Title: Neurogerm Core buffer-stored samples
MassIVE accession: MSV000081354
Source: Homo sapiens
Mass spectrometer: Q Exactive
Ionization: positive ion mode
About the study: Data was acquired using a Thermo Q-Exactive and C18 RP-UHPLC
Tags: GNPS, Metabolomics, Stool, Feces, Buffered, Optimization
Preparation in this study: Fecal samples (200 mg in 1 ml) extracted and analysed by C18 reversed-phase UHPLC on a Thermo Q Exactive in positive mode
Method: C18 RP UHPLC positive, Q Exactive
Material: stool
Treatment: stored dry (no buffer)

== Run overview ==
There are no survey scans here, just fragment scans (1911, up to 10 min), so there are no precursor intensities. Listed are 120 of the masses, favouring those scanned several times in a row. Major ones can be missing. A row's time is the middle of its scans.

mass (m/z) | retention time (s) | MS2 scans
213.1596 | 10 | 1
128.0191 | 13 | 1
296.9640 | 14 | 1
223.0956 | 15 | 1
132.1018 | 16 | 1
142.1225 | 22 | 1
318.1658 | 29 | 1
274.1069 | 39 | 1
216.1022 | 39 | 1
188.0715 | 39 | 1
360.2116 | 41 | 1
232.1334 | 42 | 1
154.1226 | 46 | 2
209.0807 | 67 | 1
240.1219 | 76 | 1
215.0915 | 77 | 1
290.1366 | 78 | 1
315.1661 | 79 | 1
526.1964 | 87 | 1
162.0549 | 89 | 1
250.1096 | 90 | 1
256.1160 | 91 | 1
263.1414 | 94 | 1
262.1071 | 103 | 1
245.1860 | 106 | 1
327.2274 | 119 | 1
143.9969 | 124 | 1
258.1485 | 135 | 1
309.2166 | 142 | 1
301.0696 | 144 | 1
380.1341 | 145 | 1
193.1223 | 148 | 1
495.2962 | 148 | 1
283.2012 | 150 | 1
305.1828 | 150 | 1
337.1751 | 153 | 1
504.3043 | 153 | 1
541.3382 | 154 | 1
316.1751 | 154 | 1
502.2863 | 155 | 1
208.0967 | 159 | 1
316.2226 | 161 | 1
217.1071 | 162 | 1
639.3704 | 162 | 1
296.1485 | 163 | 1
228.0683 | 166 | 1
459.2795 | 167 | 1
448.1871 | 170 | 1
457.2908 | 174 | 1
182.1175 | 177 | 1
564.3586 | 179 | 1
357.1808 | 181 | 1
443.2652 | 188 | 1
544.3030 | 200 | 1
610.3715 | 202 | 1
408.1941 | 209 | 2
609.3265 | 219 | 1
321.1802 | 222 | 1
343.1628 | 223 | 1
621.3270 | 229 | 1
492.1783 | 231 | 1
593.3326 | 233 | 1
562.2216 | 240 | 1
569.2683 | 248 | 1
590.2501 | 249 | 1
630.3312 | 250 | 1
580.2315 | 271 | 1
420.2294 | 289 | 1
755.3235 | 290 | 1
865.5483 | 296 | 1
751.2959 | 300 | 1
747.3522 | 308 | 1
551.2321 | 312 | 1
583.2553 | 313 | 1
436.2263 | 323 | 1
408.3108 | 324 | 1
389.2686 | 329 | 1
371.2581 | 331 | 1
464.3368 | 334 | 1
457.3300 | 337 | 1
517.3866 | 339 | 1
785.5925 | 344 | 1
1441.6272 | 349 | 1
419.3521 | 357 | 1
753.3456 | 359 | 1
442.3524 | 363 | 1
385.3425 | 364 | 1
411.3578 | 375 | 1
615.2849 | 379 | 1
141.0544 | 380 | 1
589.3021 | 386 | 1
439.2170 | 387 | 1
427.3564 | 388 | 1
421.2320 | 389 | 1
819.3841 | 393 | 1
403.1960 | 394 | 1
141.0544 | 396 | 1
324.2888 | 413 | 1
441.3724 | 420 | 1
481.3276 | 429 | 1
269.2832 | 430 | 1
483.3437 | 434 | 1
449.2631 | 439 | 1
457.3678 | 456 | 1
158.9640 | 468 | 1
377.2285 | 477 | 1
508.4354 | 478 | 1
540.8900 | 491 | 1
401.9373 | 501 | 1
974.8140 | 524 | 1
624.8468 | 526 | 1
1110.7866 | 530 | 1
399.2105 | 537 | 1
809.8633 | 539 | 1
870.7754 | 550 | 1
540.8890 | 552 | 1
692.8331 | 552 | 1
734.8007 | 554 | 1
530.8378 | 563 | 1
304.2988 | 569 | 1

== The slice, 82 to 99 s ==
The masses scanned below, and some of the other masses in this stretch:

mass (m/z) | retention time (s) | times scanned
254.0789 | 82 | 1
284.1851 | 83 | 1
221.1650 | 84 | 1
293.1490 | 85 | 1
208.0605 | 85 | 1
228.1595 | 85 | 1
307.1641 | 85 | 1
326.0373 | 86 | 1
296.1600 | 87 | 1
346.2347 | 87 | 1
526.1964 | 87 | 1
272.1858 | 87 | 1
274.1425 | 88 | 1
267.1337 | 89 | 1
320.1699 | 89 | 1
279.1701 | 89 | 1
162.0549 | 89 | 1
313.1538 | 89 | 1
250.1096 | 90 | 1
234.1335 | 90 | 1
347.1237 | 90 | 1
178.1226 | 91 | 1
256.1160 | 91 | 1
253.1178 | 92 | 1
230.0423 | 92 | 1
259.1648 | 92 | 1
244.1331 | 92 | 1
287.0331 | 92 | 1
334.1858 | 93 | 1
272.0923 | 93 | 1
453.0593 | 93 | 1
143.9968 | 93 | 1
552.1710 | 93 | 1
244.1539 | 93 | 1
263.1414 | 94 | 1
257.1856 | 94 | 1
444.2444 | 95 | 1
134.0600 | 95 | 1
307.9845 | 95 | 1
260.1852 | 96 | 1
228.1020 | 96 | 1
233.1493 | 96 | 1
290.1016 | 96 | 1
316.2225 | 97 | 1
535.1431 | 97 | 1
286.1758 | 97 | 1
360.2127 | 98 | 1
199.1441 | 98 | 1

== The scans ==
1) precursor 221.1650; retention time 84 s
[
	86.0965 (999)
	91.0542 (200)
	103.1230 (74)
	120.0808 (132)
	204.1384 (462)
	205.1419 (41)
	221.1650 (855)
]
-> Likely formula C13H20N2O ([M+H]+, ion C13H21N2O+). Confidence 0.99. Class: Benzene and substituted derivatives.
Peaks: 86.0965 C5H12N+ | 91.0542 C7H7+ | 103.1230 C5H15N2+ | 120.0808 C8H10N+ | 204.1384 C13H18NO+ | 221.1650 C13H21N2O+ precursor
Chance of each structure for C13H20N2O [M+H]+: N-(5-aminopentyl)-2-phenylacetamide, NCCCCCNC(=O)Cc1ccccc1 (in silico) (0.23) | other (0.77)

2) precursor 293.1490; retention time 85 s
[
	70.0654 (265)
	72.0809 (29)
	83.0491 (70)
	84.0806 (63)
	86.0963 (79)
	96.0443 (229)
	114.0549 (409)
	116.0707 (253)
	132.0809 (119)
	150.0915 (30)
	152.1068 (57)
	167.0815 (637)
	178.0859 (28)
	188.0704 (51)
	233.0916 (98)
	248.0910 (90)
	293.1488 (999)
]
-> The ion is C15H21N2O4+. Confidence 0.99. Class: Carboxylic acids and derivatives.
Peaks: 70.0654 C4H8N+ | 72.0809 C4H10N+ | 83.0491 C5H7O+ | 84.0806 C5H10N+ | 86.0963 C5H12N+ | 96.0443 C5H6NO+ | 114.0549 C5H8NO2+ | 116.0707 C5H10NO2+ | 132.0809 C9H10N+ | 150.0915 C9H12NO+ | 152.1068 C9H14NO+ | 167.0815 C8H11N2O2+ | 178.0859 C10H12NO2+ | 188.0704 C11H10NO2+ | 233.0916 C12H13N2O3+ | 248.0910 C13H14NO4+ | 293.1488 C15H21N2O4+ precursor
Chance of each structure for C15H20N2O4 [M+H]+: O=C(O)C1CCCN1C(=O)CCCCn1ccccc1=O (0.17) | other (0.83)

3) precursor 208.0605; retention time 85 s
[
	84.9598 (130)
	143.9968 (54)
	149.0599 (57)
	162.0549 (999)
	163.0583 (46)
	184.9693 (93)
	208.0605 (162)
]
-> Likely formula C10H9NO4 ([M+H]+, ion C10H10NO4+). Confidence 0.91.
Peaks: 149.0599 C9H9O2+ | 162.0549 C9H8NO2+ | 208.0605 C10H10NO4+ precursor

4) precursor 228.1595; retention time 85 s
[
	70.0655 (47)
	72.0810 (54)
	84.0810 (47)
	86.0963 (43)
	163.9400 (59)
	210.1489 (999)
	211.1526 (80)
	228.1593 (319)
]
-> Likely formula C12H21NO3 ([M+H]+, ion C12H22NO3+). Confidence 0.83.
Peaks: 70.0655 C4H8N+ | 72.0810 C4H10N+ | 84.0810 C5H10N+ | 86.0963 C5H12N+ | 210.1489 C12H20NO2+ | 228.1593 C12H22NO3+ precursor

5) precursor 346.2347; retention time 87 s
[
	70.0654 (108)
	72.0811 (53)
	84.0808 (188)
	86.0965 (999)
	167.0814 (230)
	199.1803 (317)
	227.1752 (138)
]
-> Likely formula C16H31N3O5 ([M+H]+, ion C16H32N3O5+). Confidence 0.96. Class: Polypeptides.
Peaks: 70.0654 C4H8N+ | 72.0811 C4H10N+ | 84.0808 C5H10N+ | 86.0965 C5H12N+ | 167.0814 C8H11N2O2+ | 199.1803 C11H23N2O+ | 227.1752 C12H23N2O2+

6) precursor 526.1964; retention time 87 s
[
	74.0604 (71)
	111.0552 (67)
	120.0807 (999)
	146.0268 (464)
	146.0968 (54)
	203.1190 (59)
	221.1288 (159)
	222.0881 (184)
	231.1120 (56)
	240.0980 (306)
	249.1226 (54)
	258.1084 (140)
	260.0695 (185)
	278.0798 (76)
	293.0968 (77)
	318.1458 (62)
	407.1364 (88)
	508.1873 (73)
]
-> Candidate ion formulas, none certain: C22H32N5O8S+, score 0.17. By mass alone: 146.0968 C10H12N+, 120.0807 C8H10N+, 111.0552 C5H7N2O+, 74.0604 C3H8NO+.

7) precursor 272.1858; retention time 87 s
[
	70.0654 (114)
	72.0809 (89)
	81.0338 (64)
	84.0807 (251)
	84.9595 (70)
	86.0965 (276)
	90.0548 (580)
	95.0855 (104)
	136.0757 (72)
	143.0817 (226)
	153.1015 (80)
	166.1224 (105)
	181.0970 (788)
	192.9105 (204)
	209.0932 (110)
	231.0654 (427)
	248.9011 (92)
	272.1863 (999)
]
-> Best ion formula, uncertain: C14H26NO4+. The call may need more than this one scan.

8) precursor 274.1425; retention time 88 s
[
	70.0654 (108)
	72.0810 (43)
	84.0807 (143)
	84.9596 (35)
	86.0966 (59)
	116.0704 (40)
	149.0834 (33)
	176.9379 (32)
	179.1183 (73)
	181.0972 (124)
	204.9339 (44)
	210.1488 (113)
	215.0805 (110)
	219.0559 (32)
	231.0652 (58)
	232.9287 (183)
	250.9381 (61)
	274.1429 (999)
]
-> Best ion formula, uncertain: C16H20NO3+. A better scan would help confirm this.

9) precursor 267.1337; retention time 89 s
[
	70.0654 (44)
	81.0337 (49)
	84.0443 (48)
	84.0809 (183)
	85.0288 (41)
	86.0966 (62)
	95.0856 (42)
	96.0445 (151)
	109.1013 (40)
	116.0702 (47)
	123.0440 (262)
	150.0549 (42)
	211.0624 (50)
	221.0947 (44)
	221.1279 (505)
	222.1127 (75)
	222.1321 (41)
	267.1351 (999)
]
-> Likely formula C13H18N2O4 ([M+H]+, ion C13H19N2O4+). Confidence 0.79. Class: Carboxylic acids and derivatives.
Peaks: 70.0654 C4H8N+ | 81.0337 C5H5O+ | 84.0443 C4H6NO+ | 84.0809 C5H10N+ | 85.0288 C4H5O2+ | 86.0966 C5H12N+ | 95.0856 C7H11+ | 96.0445 C5H6NO+ | 109.1013 C8H13+ | 116.0702 C5H10NO2+ | 123.0440 C7H7O2+ | 150.0549 C8H8NO2+ | 221.1279 C12H17N2O2+ | 222.1127 C12H16NO3+ | 267.1351 C13H19N2O4+ precursor

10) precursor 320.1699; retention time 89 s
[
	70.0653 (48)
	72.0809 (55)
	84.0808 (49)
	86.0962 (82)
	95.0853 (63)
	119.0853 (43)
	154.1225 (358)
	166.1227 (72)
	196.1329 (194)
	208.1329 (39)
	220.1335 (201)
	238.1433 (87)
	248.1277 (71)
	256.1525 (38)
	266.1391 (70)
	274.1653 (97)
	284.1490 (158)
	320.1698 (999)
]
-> Likely formula C14H25NO7 ([M+H]+, ion C14H26NO7+). Confidence 0.98.
Peaks: 70.0653 C4H8N+ | 72.0809 C4H10N+ | 84.0808 C5H10N+ | 86.0962 C5H12N+ | 95.0853 C7H11+ | 119.0853 C9H11+ | 154.1225 C9H16NO+ | 166.1227 C10H16NO+ | 196.1329 C11H18NO2+ | 208.1329 C12H18NO2+ | 220.1335 C13H18NO2+ | 238.1433 C13H20NO3+ | 248.1277 C14H18NO3+ | 266.1391 C14H20NO4+ | 274.1653 C13H24NO5+ | 284.1490 C14H22NO5+ | 320.1698 C14H26NO7+ precursor
Chance of each structure for C14H25NO7 [M+H]+: O=C(O)CC1(CNCC(O)C(O)C(O)C(=O)O)CCCCC1 (in silico) (0.06) | O=C(O)CC1(CNC(=O)C(O)C(O)C(O)CO)CCCCC1 (in silico) (0.05) | other (0.89)

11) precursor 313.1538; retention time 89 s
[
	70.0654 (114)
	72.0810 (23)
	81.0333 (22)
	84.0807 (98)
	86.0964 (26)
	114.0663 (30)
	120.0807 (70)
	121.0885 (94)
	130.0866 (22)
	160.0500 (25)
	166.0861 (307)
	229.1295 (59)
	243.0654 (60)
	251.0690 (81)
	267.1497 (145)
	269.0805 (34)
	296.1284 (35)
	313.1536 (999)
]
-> Likely formula C18H20N2O3 ([M+H]+, ion C18H21N2O3+). Confidence 0.93. Class: Carboxylic acids and derivatives.
Peaks: 70.0654 C4H8N+ | 72.0810 C4H10N+ | 81.0333 C5H5O+ | 84.0807 C5H10N+ | 86.0964 C5H12N+ | 120.0807 C8H10N+ | 121.0885 C8H11N+• | 130.0866 C6H12NO2+ | 166.0861 C9H12NO2+ | 267.1497 C17H19N2O+ | 296.1284 C18H18NO3+ | 313.1536 C18H21N2O3+ precursor
Chance of each structure for C18H20N2O3 [M+H]+: Phe-Phe, NC(Cc1ccccc1)C(=O)NC(Cc1ccccc1)C(=O)O (0.26) | other (0.74)

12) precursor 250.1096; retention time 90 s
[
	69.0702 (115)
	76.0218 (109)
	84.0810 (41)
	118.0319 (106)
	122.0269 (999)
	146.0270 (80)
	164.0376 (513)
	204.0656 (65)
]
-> Likely formula C10H19NO4S ([M+H]+, ion C10H20NO4S+). Confidence 0.96. Class: Carboxylic acids and derivatives.
Peaks: 69.0702 C5H9+ | 76.0218 C2H6NS+ | 84.0810 C5H10N+ | 118.0319 C4H8NOS+ | 122.0269 C3H8NO2S+ | 146.0270 C5H8NO2S+ | 164.0376 C5H10NO3S+
Chance of each structure for C10H19NO4S [M+H]+: N-acetylfelinine*, CC(=O)NC(CSC(C)(C)CCO)C(=O)O (0.17) | CC(=O)NC(CSCCC(C)(C)O)C(=O)O (0.04) | other (0.79)

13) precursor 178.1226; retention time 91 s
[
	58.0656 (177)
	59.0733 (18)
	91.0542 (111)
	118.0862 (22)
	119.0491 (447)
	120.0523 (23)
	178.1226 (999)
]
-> The ion is C11H16NO+. Confidence 1.00. Class: Benzene and substituted derivatives.
Peaks: 58.0656 C3H8N+ | 91.0542 C7H7+ | 119.0491 C8H7O+ | 178.1226 C11H16NO+ precursor
Chance of each structure for C11H16NO [M]+: (3-formylphenyl)methyl-trimethylazanium, C[N+](C)(C)Cc1cccc(C=O)c1 (0.34) | (2-formylphenyl)methyl-trimethylazanium, C[N+](C)(C)Cc1ccccc1C=O (0.27) | trimethyl(phenacyl)azanium, C[N+](C)(C)CC(=O)c1ccccc1 (0.16) | (4-formylphenyl)methyl-trimethylazanium, C[N+](C)(C)Cc1ccc(C=O)cc1 (0.04) | other (0.19)

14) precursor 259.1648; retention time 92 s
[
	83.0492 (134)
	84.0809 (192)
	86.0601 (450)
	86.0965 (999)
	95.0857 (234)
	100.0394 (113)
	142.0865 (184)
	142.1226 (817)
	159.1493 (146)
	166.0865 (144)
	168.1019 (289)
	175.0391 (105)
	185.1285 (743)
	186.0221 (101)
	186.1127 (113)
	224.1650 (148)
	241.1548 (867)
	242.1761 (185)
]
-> Likely formula C12H22N2O4 ([M+H]+, ion C12H23N2O4+). Confidence 0.95. Class: Carboxylic acids and derivatives.
Peaks: 83.0492 C5H7O+ | 84.0809 C5H10N+ | 86.0601 C4H8NO+ | 86.0965 C5H12N+ | 95.0857 C7H11+ | 100.0394 C4H6NO2+ | 142.0865 C7H12NO2+ | 142.1226 C8H16NO+ | 159.1493 C8H19N2O+ | 166.0865 C9H12NO2+ | 168.1019 C9H14NO2+ | 185.1285 C9H17N2O2+ | 186.1127 C9H16NO3+ | 241.1548 C12H21N2O3+
Chance of each structure for C12H22N2O4 [M+H]+: CCC(=O)NCCCCCNC(=O)CCC(=O)O (in silico) (0.22) | other (0.78)

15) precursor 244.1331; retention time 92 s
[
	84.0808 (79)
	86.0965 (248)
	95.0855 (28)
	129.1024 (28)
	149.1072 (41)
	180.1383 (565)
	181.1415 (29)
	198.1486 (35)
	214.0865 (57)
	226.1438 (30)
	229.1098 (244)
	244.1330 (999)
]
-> Best ion formula, uncertain: C15H18NO2+. Confidence 0.86.
Peaks: 84.0808 C5H10N+ | 86.0965 C5H12N+ | 95.0855 C7H11+ | 214.0865 C13H12NO2+ | 229.1098 C14H15NO2+• | 244.1330 C15H18NO2+ precursor

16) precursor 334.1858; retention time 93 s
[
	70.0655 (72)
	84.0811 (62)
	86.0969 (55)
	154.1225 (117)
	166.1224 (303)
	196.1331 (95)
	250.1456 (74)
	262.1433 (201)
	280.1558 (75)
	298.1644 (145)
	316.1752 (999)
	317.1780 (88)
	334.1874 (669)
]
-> Likely formula C15H27NO7 ([M+H]+, ion C15H28NO7+). Confidence 0.90.
Peaks: 70.0655 C4H8N+ | 84.0811 C5H10N+ | 86.0969 C5H12N+ | 154.1225 C9H16NO+ | 166.1224 C10H16NO+ | 196.1331 C11H18NO2+ | 262.1433 C15H20NO3+ | 298.1644 C15H24NO5+ | 316.1752 C15H26NO6+ | 334.1874 C15H28NO7+ precursor

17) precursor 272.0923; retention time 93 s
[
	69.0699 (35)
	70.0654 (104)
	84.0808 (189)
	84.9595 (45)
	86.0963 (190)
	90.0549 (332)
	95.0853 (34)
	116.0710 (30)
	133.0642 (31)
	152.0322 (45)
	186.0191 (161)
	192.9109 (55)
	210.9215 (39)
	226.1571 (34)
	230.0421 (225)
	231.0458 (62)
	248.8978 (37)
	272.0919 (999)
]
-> Appears at about the same time as scan 12, and the two masses fit one molecule, C10H19NO4S, as [M+H]+ there and [M+Na]+ here. The ion is then C10H19NNaO4S+.
Peaks: 69.0699 C5H9+ | 70.0654 C4H8N+ | 84.0808 C5H10N+ | 86.0963 C5H12N+ | 90.0549 C3H8NO2+ | 95.0853 C7H11+ | 116.0710 C5H10NO2+ | 133.0642 C9H9O+ | 152.0322 C5H7NNaO3+ | 186.0191 C5H9NNaO3S+ | 272.0919 C10H19NNaO4S+ precursor
Chance of each structure for C10H19NO4S [M+Na]+: N-acetylfelinine*, CC(=O)NC(CSC(C)(C)CCO)C(=O)O (0.19) | other (0.81)

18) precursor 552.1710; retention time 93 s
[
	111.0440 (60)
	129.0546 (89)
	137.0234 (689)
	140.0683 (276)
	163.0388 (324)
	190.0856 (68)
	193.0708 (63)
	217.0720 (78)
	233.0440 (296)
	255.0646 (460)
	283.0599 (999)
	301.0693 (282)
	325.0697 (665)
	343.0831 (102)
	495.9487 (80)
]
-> Likely formula C25H26O13 ([M+NH4]+, ion C25H30NO13+). Confidence 0.83.
Peaks: 111.0440 C6H7O2+ | 129.0546 C6H9O3+ | 137.0234 C7H5O3+ | 163.0388 C9H7O3+ | 190.0856 C11H12NO2+ | 193.0708 C7H13O6+ | 233.0440 C12H9O5+ | 255.0646 C15H11O4+ | 283.0599 C16H11O5+ | 301.0693 C16H13O6+ | 325.0697 C18H13O6+

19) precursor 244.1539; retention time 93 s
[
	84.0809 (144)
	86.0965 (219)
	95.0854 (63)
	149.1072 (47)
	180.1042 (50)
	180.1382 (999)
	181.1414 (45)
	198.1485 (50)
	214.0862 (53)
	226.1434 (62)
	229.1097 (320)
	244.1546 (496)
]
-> The ion is C12H22NO4+. Confidence 0.99. Class: Carboxylic acids and derivatives.
Peaks: 84.0809 C5H10N+ | 86.0965 C5H12N+ | 95.0854 C7H11+ | 180.1382 C11H18NO+ | 198.1485 C11H20NO2+ | 226.1434 C12H20NO3+ | 244.1546 C12H22NO4+ precursor

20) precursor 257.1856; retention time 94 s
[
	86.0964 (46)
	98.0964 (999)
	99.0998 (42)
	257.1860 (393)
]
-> Likely formula C13H24N2O3 ([M+H]+, ion C13H25N2O3+). Confidence 0.98. Class: Carboxylic acids and derivatives.
Peaks: 86.0964 C5H12N+ | 98.0964 C6H12N+ | 257.1860 C13H25N2O3+ precursor

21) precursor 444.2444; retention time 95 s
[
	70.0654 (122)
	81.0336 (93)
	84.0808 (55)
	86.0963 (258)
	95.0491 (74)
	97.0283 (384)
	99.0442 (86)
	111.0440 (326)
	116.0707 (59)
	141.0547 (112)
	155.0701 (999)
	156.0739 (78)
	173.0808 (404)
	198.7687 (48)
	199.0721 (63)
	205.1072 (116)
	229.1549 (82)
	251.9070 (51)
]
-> The ion is C18H38NO11+. Confidence 0.95. Class: Organooxygen compounds.
Peaks: 81.0336 C5H5O+ | 95.0491 C6H7O+ | 97.0283 C5H5O2+ | 99.0442 C5H7O2+ | 111.0440 C6H7O2+ | 141.0547 C7H9O3+ | 155.0701 C8H11O3+ | 173.0808 C8H13O4+ | 205.1072 C9H17O5+

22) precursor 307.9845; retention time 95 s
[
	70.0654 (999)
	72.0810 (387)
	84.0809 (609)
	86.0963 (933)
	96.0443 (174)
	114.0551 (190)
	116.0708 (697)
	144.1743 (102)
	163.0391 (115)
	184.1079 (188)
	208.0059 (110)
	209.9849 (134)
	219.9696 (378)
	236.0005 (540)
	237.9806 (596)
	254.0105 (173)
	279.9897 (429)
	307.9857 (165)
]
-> Likely iron adduct ion: FeC11H10NO6+. A better scan would help confirm this. Confidence 0.84.

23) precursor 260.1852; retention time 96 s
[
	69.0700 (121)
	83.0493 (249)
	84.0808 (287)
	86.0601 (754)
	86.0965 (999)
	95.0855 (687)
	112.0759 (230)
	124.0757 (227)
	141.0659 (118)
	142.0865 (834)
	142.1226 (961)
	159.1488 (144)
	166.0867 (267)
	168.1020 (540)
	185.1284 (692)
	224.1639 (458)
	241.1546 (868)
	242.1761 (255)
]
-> The ion is C13H26NO4+. Confidence 0.98.
Peaks: 69.0700 C5H9+ | 83.0493 C5H7O+ | 84.0808 C5H10N+ | 86.0601 C4H8NO+ | 86.0965 C5H12N+ | 95.0855 C7H11+ | 112.0759 C6H10NO+ | 124.0757 C7H10NO+ | 142.0865 C7H12NO2+ | 142.1226 C8H16NO+ | 224.1639 C13H22NO2+ | 242.1761 C13H24NO3+

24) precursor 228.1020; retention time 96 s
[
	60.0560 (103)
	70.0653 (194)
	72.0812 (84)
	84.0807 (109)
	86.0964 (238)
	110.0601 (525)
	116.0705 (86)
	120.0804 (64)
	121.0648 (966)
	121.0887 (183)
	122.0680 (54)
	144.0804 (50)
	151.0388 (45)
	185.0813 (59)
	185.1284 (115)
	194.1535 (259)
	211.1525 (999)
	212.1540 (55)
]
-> By mass alone: 144.0804 C10H10N+, 121.0648 C8H9O+, 120.0804 C8H10N+, 110.0601 C6H8NO+, 86.0964 C5H12N+, 72.0812 C4H10N+, 70.0653 C4H8N+.

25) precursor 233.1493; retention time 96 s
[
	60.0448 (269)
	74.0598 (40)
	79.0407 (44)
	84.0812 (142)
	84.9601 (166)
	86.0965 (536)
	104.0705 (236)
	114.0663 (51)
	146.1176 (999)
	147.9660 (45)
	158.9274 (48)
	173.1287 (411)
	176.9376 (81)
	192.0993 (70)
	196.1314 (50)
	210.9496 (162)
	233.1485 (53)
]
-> Likely formula C10H20N2O4 ([M+H]+, ion C10H21N2O4+). Confidence 0.94. Class: Carboxylic acids and derivatives.
Peaks: 60.0448 C2H6NO+ | 74.0598 C3H8NO+ | 84.0812 C5H10N+ | 86.0965 C5H12N+ | 104.0705 C4H10NO2+ | 146.1176 C7H16NO2+ | 173.1287 C8H17N2O2+ | 233.1485 C10H21N2O4+ precursor
Chance of each structure for C10H20N2O4 [M+H]+: CCC(C)C(NC(=O)C(N)CO)C(=O)OC (in silico) (0.12) | other (0.88)

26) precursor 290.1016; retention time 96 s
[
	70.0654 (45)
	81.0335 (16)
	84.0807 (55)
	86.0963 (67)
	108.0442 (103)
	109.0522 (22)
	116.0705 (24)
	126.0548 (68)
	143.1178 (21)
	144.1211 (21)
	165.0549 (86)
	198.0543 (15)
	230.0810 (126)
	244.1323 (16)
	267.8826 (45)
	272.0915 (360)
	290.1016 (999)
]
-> The ion is C15H16NO5+. Confidence 0.97.
Peaks: 70.0654 C4H8N+ | 81.0335 C5H5O+ | 84.0807 C5H10N+ | 108.0442 C6H6NO+ | 116.0705 C5H10NO2+ | 126.0548 C6H8NO2+ | 165.0549 C9H9O3+ | 198.0543 C12H8NO2+ | 230.0810 C13H12NO3+ | 272.0915 C15H14NO4+ | 290.1016 C15H16NO5+ precursor

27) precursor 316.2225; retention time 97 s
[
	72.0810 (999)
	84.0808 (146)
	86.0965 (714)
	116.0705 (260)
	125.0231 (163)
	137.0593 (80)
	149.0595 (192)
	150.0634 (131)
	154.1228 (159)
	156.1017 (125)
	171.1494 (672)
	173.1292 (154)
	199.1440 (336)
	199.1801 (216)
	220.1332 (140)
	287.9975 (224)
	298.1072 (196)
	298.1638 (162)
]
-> Likely formula C15H29N3O4 ([M+H]+, ion C15H30N3O4+). Confidence 0.94.
Peaks: 72.0810 C4H10N+ | 84.0808 C5H10N+ | 86.0965 C5H12N+ | 116.0705 C5H10NO2+ | 125.0231 C6H5O3+ | 137.0593 C8H9O2+ | 149.0595 C9H9O2+ | 154.1228 C9H16NO+ | 156.1017 C8H14NO2+ | 171.1494 C9H19N2O+ | 173.1292 C8H17N2O2+ | 199.1440 C10H19N2O2+ | 199.1801 C11H23N2O+ | 220.1332 C13H18NO2+
Chance of each structure for C15H29N3O4 [M+H]+: CC(C)C(N)C(=O)NC(C(=O)NC(C(=O)O)C(C)C)C(C)C (0.25) | other (0.75)

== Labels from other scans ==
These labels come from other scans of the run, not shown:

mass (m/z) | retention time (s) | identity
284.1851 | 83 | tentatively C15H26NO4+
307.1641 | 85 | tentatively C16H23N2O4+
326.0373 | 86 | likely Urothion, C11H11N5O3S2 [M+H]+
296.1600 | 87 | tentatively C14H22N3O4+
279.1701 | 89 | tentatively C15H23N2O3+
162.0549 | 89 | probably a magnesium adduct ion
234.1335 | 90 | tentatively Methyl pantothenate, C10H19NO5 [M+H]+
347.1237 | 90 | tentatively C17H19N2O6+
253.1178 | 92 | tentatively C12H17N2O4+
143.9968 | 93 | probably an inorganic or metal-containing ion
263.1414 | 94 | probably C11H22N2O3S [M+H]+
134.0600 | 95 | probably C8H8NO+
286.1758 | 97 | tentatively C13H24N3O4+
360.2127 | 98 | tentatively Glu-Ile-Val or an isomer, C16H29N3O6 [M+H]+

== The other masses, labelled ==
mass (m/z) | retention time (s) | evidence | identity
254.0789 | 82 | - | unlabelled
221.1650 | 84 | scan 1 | probably C13H20N2O [M+H]+
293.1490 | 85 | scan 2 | C15H21N2O4+
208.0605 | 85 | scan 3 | probably C10H9NO4 [M+H]+
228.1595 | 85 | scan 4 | probably C12H21NO3 [M+H]+
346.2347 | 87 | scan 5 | probably C16H31N3O5 [M+H]+
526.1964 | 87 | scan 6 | unlabelled
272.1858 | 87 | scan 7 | tentatively C14H26NO4+
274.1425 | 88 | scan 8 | tentatively C16H20NO3+
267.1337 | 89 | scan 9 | probably C13H18N2O4 [M+H]+
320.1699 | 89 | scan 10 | probably C14H25NO7 [M+H]+
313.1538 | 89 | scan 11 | probably C18H20N2O3 [M+H]+
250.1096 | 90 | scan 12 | probably C10H19NO4S [M+H]+
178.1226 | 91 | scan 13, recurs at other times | C11H16NO+ (perhaps background, or a peak's tail)
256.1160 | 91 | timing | probably [M+Na]+ of the molecule that gives 234.1335 (tentatively Methyl pantothenate)
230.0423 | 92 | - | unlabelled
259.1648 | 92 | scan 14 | probably C12H22N2O4 [M+H]+
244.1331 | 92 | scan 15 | tentatively C15H18NO2+
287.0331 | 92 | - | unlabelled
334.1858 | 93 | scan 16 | probably C15H27NO7 [M+H]+
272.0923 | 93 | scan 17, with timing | probably [M+Na]+ of the molecule that gives 250.1096 (C10H19NO4S)
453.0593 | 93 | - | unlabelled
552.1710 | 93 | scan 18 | probably C25H26O13 [M+NH4]+
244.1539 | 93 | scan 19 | C12H22NO4+
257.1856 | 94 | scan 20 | probably C13H24N2O3 [M+H]+
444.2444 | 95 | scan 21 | C18H38NO11+
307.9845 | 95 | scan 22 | probably an iron adduct ion
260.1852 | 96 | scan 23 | C13H26NO4+
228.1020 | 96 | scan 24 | unlabelled
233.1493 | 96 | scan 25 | probably C10H20N2O4 [M+H]+
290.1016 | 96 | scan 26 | C15H16NO5+
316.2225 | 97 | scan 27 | probably C15H29N3O4 [M+H]+
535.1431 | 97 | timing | probably [M+H]+ of the molecule that gives 552.1710 (C25H26O13)
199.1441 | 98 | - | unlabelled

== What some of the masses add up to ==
- At 90 s, 2 masses probably come from one molecule, C10H19NO4S: 250.1096 [M+H]+ and 272.0923 [M+Na]+.
- At 90 s, 2 masses probably come from one molecule, tentatively Methyl pantothenate (C10H19NO5): 234.1335 [M+H]+ and 256.1160 [M+Na]+.
- At 93 s, 2 masses probably come from one molecule, C25H26O13: 552.1710 [M+NH4]+ and 535.1431 [M+H]+.